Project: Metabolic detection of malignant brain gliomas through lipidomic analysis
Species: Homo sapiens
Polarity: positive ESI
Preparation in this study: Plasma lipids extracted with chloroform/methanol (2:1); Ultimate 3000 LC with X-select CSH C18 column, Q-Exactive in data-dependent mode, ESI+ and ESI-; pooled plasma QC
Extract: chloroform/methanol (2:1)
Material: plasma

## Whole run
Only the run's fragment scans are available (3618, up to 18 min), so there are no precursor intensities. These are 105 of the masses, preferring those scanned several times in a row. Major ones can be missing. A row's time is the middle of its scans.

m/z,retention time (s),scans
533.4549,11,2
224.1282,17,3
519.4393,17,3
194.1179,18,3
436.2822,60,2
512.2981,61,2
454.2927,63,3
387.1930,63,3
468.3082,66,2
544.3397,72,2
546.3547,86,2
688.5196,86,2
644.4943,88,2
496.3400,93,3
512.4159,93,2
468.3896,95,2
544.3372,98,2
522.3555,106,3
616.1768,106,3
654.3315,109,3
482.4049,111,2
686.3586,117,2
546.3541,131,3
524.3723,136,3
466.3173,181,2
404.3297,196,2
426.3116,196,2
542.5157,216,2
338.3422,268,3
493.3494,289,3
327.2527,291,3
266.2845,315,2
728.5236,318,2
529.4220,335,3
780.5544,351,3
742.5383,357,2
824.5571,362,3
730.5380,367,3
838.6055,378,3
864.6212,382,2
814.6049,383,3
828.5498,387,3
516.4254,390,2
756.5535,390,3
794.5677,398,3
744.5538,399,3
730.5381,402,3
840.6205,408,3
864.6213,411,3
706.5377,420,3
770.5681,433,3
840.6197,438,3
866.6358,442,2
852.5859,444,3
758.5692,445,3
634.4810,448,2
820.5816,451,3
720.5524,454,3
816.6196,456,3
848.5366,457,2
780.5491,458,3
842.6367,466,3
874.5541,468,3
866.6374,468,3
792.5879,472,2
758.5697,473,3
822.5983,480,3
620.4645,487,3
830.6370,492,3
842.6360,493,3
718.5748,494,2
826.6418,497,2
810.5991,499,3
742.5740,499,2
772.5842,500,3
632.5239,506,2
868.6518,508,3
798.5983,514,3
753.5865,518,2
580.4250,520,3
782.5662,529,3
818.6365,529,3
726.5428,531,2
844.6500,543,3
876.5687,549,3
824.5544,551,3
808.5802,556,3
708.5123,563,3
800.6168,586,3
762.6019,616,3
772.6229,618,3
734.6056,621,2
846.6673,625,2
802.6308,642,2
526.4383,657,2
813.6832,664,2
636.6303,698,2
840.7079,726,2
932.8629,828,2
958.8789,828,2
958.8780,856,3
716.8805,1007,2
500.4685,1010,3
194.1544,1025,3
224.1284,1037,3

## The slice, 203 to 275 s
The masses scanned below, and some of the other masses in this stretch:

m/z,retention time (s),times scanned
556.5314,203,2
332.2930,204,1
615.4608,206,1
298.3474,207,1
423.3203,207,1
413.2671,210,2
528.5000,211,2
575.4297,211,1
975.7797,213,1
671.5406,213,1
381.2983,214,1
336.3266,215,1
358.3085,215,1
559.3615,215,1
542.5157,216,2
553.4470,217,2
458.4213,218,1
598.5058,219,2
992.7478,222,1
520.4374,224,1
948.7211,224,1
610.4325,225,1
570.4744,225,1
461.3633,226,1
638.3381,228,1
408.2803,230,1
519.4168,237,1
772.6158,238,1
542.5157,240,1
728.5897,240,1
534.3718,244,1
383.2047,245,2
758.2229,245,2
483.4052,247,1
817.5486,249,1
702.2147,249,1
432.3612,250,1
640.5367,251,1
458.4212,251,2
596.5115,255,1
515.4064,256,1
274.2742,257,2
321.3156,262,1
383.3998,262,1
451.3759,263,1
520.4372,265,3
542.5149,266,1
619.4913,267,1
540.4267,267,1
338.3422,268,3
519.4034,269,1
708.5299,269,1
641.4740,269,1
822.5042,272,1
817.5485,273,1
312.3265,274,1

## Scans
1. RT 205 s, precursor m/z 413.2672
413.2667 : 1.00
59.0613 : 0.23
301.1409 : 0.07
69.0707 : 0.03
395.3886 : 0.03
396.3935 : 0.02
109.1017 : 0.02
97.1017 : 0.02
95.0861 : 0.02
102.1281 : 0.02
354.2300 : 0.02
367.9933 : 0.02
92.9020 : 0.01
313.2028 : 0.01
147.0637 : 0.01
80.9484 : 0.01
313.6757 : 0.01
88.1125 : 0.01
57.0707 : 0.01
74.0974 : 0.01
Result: The ion is C24H38NaO4+. This scan alone may not settle the call.

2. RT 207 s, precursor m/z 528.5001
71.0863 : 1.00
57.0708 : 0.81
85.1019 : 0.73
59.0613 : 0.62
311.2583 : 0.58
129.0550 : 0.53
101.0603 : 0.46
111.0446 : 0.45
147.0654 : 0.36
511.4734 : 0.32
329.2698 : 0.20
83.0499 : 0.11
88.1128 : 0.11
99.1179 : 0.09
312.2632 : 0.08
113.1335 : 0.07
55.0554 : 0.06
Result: C32H66NO4+; most likely C32H62O4 as [M+NH4]+. No structure assigned. (p = 0.89).
Possible structures for C32H62O4 [M+NH4]+ (probability):
  bis(11-methyldodecyl) hexanedioate, CC(C)CCCCCCCCCCOC(=O)CCCCC(=O)OCCCCCCCCCCC(C)C 0.16
  ditridecyl hexanedioate, CCCCCCCCCCCCCOC(=O)CCCCC(=O)OCCCCCCCCCCCCC 0.12
  none of these 0.72
Peak formulas, by exact mass:
  511.4734: C32H63O4+ (NH3 lost)
  329.2698: C19H37O4+ (C13H29N lost)
  147.0654: C6H11O4+
  129.0550: C6H9O3+
  113.1335: C8H17+
  111.0446: C6H7O2+
  101.0603: C5H9O2+
  99.1179: C7H15+
  85.1019: C6H13+
  83.0499: C5H7O+
  71.0863: C5H11+
  57.0708: C4H9+
  55.0554: C4H7+

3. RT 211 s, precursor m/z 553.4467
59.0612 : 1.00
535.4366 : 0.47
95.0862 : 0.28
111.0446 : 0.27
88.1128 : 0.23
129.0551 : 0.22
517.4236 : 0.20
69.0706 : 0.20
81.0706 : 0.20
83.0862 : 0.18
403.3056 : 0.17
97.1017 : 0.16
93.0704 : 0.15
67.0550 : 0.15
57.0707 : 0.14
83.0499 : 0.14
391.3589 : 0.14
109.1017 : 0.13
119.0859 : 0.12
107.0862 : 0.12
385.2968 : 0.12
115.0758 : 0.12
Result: By mass alone: 129.0551 C6H9O3+, 119.0859 C9H11+, 115.0758 C6H11O2+, 111.0446 C6H7O2+, 109.1017 C8H13+, 107.0862 C8H11+, 97.1017 C7H13+, 95.0862 C7H11+, 93.0704 C7H9+, 88.1128 C5H14N+, 83.0862 C6H11+, 83.0499 C5H7O+, 81.0706 C6H9+, 69.0706 C5H9+, 67.0550 C5H7+, 59.0612 C2H7N2+, 57.0707 C4H9+.

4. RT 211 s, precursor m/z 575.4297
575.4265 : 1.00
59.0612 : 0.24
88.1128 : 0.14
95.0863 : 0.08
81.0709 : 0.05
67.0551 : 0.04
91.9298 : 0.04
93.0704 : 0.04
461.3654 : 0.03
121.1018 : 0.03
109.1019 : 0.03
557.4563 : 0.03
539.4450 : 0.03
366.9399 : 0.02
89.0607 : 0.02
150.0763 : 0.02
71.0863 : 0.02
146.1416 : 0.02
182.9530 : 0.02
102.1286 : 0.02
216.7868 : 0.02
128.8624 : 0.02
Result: By mass alone: 121.1018 C9H13+, 109.1019 C8H13+, 102.1286 C6H16N+, 95.0863 C7H11+, 93.0704 C7H9+, 89.0607 C4H9O2+, 88.1128 C5H14N+, 81.0709 C6H9+, 71.0863 C5H11+, 67.0551 C5H7+, 59.0612 C2H7N2+.

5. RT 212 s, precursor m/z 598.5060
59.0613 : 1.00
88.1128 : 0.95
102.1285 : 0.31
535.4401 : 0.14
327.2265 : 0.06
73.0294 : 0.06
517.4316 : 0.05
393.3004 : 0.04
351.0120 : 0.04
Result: By mass alone: 102.1285 C6H16N+, 88.1128 C5H14N+, 73.0294 C3H5O2+, 59.0613 C2H7N2+.

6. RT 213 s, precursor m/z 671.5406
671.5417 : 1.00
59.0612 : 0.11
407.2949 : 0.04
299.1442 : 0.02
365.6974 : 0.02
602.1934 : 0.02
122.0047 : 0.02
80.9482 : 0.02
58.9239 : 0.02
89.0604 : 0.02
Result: By mass alone: 89.0604 C4H9O2+, 59.0612 C2H7N2+. Possible markers: 89.0604 (polyethylene glycol unit).

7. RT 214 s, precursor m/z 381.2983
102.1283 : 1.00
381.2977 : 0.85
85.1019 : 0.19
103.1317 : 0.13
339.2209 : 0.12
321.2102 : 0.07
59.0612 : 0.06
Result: Ion formula probably C21H42NaO4+. This ion alone may not settle the call. Much of the strong signal is not assigned to this ion.

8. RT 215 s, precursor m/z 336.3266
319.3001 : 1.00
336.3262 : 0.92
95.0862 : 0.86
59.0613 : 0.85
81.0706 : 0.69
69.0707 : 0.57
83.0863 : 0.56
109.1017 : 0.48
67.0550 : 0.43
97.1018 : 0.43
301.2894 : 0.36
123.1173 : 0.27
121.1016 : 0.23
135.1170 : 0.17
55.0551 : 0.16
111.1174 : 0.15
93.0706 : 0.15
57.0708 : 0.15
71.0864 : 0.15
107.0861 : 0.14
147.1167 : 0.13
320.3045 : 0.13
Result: Likely the lipid FA 22:2 amide (C22H41NO, [M+H]+). This scan alone may not settle the call. (p = 0.77).
Peak formulas, by exact mass:
  336.3262: precursor
  319.3001: C22H39O+ (NH3 lost)
  301.2894: C22H37+ (H2O + NH3 lost)
  147.1167: C11H15+
  135.1170: C10H15+
  123.1173: C9H15+
  121.1016: C9H13+
  111.1174: C8H15+
  109.1017: C8H13+
  107.0861: C8H11+
  97.1018: C7H13+
  95.0862: C7H11+
  93.0706: C7H9+
  83.0863: C6H11+
  81.0706: C6H9+
  71.0864: C5H11+
  69.0707: C5H9+
  67.0550: C5H7+
  57.0708: C4H9+
  55.0551: C4H7+

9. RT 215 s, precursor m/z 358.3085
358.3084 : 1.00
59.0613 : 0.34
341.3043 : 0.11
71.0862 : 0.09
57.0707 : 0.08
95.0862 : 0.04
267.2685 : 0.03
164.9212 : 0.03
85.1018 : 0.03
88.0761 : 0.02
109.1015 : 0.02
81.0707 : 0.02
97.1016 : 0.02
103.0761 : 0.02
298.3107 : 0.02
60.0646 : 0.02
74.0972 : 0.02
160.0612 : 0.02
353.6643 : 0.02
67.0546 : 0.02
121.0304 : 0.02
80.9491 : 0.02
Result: Appears at about the same time as scan 8, and the two masses fit one molecule, C22H41NO, as [M+H]+ there and [M+Na]+ here. The ion is then C22H41NNaO+.

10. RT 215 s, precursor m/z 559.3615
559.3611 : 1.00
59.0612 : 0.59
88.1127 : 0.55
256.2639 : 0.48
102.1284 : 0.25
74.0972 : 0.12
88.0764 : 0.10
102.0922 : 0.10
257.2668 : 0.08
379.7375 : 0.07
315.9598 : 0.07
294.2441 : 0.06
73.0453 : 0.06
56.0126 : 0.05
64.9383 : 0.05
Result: By mass alone: 102.1284 C6H16N+, 102.0922 C5H12NO+, 88.1127 C5H14N+, 88.0764 C4H10NO+, 74.0972 C4H12N+, 59.0612 C2H7N2+.

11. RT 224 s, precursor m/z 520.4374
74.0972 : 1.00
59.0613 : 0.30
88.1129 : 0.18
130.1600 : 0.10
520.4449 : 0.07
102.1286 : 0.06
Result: By mass alone: 130.1600 C8H20N+, 102.1286 C6H16N+, 88.1129 C5H14N+, 74.0972 C4H12N+, 59.0613 C2H7N2+. Tentative formulas, best first: C32H58NO4+ 0.41.

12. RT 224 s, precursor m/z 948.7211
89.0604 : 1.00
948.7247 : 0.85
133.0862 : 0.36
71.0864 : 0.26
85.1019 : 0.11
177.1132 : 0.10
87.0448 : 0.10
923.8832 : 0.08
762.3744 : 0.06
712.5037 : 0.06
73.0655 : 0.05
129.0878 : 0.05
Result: C48H102NO16+; most likely C48H98O16 as [M+NH4]+. No structure assigned. (p = 0.79). Class: Organooxygen compounds.
Possible structures for C48H98O16 [M+NH4]+ (probability):
  CCCCCCCCCCCCCCCCCCOCCOCCOCCOCCOCCOCCOCCOCCOCCOCCOCCOCCOCCOCCOCCO 0.48
  none of these 0.52
Peak formulas, by exact mass:
  948.7247: precursor
  177.1132: C8H17O4+
  133.0862: C6H13O3+
  89.0604: C4H9O2+
  87.0448: C4H7O2+
  85.1019: C6H13+
  73.0655: C4H9O+
  71.0864: C5H11+

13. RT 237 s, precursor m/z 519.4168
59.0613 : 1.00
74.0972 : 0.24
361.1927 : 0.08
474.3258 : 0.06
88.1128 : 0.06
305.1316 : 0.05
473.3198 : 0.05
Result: By mass alone: 88.1128 C5H14N+, 74.0972 C4H12N+, 59.0613 C2H7N2+. Tentative formulas, best first: C31H55N2O4+ 0.22.

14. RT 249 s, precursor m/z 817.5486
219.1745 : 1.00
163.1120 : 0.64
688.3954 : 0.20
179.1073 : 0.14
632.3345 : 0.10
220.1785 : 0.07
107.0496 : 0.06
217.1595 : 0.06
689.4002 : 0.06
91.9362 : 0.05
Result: Ion formula probably C48H73N4O7+. (p = 0.67).
Possible structures for C48H69N3O7 [M+NH4]+ (probability):
  CC(C)(C)c1cc(Cn2c(=O)n(Cc3cc(C(C)(C)C)c(O)c(C(C)(C)C)c3)c(=O)n(Cc3cc(C(C)(C)C)c(O)c(C(C)(C)CO)c3)c2=O)cc(C(C)(C)C)c1O (in silico) 0.07
  CC(C)(C)c1cc(Cn2c(=O)n(Cc3cc(C(C)(C)C)c(O)c(C(C)(C)C)c3)c(=O)n(Cc3cc(C(C)(C)C)c(O)c(C(C)(C)C)c3O)c2=O)cc(C(C)(C)C)c1O (in silico) 0.05
  CC(C)(C)c1cc(Cn2c(=O)n(Cc3cc(C(C)(C)C)c(O)c(C(C)(C)C)c3)c(=O)n(C(O)c3cc(C(C)(C)C)c(O)c(C(C)(C)C)c3)c2=O)cc(C(C)(C)C)c1O (in silico) 0.04
  none of these 0.84
Peak formulas, by exact mass:
  632.3345: C36H46N3O7+ (C12H27N lost)
  219.1745: C15H23O+
  217.1595: C15H21O+
  179.1073: C11H15O2+
  163.1120: C11H15O+
  107.0496: C7H7O+

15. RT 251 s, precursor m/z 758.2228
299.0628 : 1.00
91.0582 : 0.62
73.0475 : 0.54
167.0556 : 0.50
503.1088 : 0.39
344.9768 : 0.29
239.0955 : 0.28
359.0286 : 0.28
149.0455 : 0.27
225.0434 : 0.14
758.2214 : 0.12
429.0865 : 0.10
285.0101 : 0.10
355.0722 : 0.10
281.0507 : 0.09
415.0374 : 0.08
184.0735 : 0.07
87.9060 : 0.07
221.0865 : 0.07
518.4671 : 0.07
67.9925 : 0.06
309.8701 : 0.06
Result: Likely siloxane background ion. (p = 0.95)

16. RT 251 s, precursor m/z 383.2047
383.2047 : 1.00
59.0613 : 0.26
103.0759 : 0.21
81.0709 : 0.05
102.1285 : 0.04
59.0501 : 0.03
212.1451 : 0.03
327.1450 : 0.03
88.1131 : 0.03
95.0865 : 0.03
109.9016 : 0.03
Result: Ion formula probably C18H32NaO7+.

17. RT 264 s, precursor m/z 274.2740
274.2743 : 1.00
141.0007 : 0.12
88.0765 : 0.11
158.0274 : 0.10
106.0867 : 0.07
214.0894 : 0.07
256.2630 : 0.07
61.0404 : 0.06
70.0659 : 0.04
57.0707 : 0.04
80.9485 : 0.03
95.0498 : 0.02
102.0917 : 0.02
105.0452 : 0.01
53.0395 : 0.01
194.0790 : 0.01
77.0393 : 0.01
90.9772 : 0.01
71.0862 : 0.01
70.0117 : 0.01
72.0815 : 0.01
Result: The ion is C16H36NO2+.

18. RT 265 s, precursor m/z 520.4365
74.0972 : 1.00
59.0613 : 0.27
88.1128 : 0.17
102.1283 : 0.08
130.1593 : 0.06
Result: By mass alone: 130.1593 C8H20N+, 102.1283 C6H16N+, 88.1128 C5H14N+, 74.0972 C4H12N+, 59.0613 C2H7N2+.

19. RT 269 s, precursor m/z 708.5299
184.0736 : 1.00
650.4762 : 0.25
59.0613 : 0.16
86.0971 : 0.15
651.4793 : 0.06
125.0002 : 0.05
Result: By mass alone: 86.0971 C5H12N+, 59.0613 C2H7N2+.

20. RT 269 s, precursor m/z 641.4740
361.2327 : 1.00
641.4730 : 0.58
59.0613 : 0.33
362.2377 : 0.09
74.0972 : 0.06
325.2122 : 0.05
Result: By mass alone: 74.0972 C4H12N+, 59.0613 C2H7N2+.

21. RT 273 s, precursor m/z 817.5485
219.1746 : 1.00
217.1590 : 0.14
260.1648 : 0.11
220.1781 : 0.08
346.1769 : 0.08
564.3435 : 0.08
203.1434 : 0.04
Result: C48H73N4O7+; most likely C48H69N3O7 as [M+NH4]+. No structure assigned. (p = 0.77). Class: Benzene and substituted derivatives.
Possible structures for C48H69N3O7 [M+NH4]+ (probability):
  CC(C)(C)c1cc(Cn2c(=O)n(Cc3cc(C(C)(C)C)c(O)c(C(C)(C)C)c3)c(=O)n(Cc3cc(C(C)(C)C)c(O)c(C(C)(C)CO)c3)c2=O)cc(C(C)(C)C)c1O (in silico) 0.06
  CC(C)(C)c1cc(Cn2c(=O)n(Cc3cc(C(C)(C)C)c(O)c(C(C)(C)C)c3)c(=O)n(C(O)c3cc(C(C)(C)C)c(O)c(C(C)(C)C)c3)c2=O)cc(C(C)(C)C)c1O (in silico) 0.06
  none of these 0.88
Peak formulas, by exact mass:
  564.3435: C33H46N3O5+
  346.1769: C18H24N3O4+
  260.1648: C16H22NO2+
  219.1746: C15H23O+
  217.1590: C15H21O+
  203.1434: C14H19O+

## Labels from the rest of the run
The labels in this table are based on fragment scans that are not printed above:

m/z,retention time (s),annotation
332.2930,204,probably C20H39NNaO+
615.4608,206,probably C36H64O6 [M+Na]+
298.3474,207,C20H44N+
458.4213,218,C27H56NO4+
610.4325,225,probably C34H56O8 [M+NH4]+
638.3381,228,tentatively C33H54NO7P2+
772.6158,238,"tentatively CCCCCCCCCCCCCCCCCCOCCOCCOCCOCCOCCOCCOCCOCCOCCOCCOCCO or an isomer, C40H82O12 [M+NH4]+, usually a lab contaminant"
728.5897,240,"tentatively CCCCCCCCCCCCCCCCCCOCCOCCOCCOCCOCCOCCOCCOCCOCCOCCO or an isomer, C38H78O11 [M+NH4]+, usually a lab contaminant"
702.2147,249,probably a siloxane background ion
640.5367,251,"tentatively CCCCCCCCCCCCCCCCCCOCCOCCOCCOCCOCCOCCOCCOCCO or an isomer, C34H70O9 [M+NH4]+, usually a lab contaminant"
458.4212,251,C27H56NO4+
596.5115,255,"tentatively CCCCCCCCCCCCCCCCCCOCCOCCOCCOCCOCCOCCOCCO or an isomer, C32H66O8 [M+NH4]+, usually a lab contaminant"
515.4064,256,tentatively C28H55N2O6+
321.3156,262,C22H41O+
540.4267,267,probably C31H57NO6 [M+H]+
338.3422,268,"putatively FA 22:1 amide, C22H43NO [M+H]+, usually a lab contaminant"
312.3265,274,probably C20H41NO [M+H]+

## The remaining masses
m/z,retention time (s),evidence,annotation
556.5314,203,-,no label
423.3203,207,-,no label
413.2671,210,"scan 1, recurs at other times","probably C24H38NaO4+ (perhaps background, or a peak's tail)"
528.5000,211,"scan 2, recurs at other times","probably C32H62O4 [M+NH4]+ (perhaps background, or a peak's tail)"
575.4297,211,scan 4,no label
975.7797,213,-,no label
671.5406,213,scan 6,no label
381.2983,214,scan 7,tentatively C21H42NaO4+ (the spectrum may be mixed)
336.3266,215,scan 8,"likely FA 22:2 amide, C22H41NO [M+H]+, usually a lab contaminant"
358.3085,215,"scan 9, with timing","probably [M+Na]+ of the molecule that gives 336.3266 (likely FA 22:2 amide), usually a lab contaminant"
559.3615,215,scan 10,no label
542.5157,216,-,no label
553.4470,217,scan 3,no label
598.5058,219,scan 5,no label
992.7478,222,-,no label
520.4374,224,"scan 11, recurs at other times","no label (perhaps background, or a peak's tail)"
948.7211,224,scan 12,probably C48H98O16 [M+NH4]+
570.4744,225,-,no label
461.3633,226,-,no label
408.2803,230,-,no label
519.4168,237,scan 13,no label
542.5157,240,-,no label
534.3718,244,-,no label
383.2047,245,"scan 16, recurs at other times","tentatively C18H32NaO7+ (perhaps background, or a peak's tail)"
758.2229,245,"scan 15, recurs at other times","probably a siloxane background ion (perhaps background, or a peak's tail)"
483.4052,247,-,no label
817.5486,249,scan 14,tentatively C48H73N4O7+
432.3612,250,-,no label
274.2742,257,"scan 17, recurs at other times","probably C16H36NO2+ (perhaps background, or a peak's tail)"
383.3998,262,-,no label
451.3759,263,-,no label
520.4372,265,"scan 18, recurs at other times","no label (perhaps background, or a peak's tail)"
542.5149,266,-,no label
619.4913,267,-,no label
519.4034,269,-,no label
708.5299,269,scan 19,no label
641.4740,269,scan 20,no label
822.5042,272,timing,probably [M+Na]+ of the molecule that gives 817.5485 (C48H69N3O7)
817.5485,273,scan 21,probably C48H69N3O7 [M+NH4]+

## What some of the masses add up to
- At 215 s, 2 masses probably come from one molecule, likely FA 22:2 amide (C22H41NO), usually a lab contaminant: 336.3266 [M+H]+ and 358.3085 [M+Na]+.
- At 273 s, 2 masses probably come from one molecule, C48H69N3O7: 817.5485 [M+NH4]+ and 822.5042 [M+Na]+.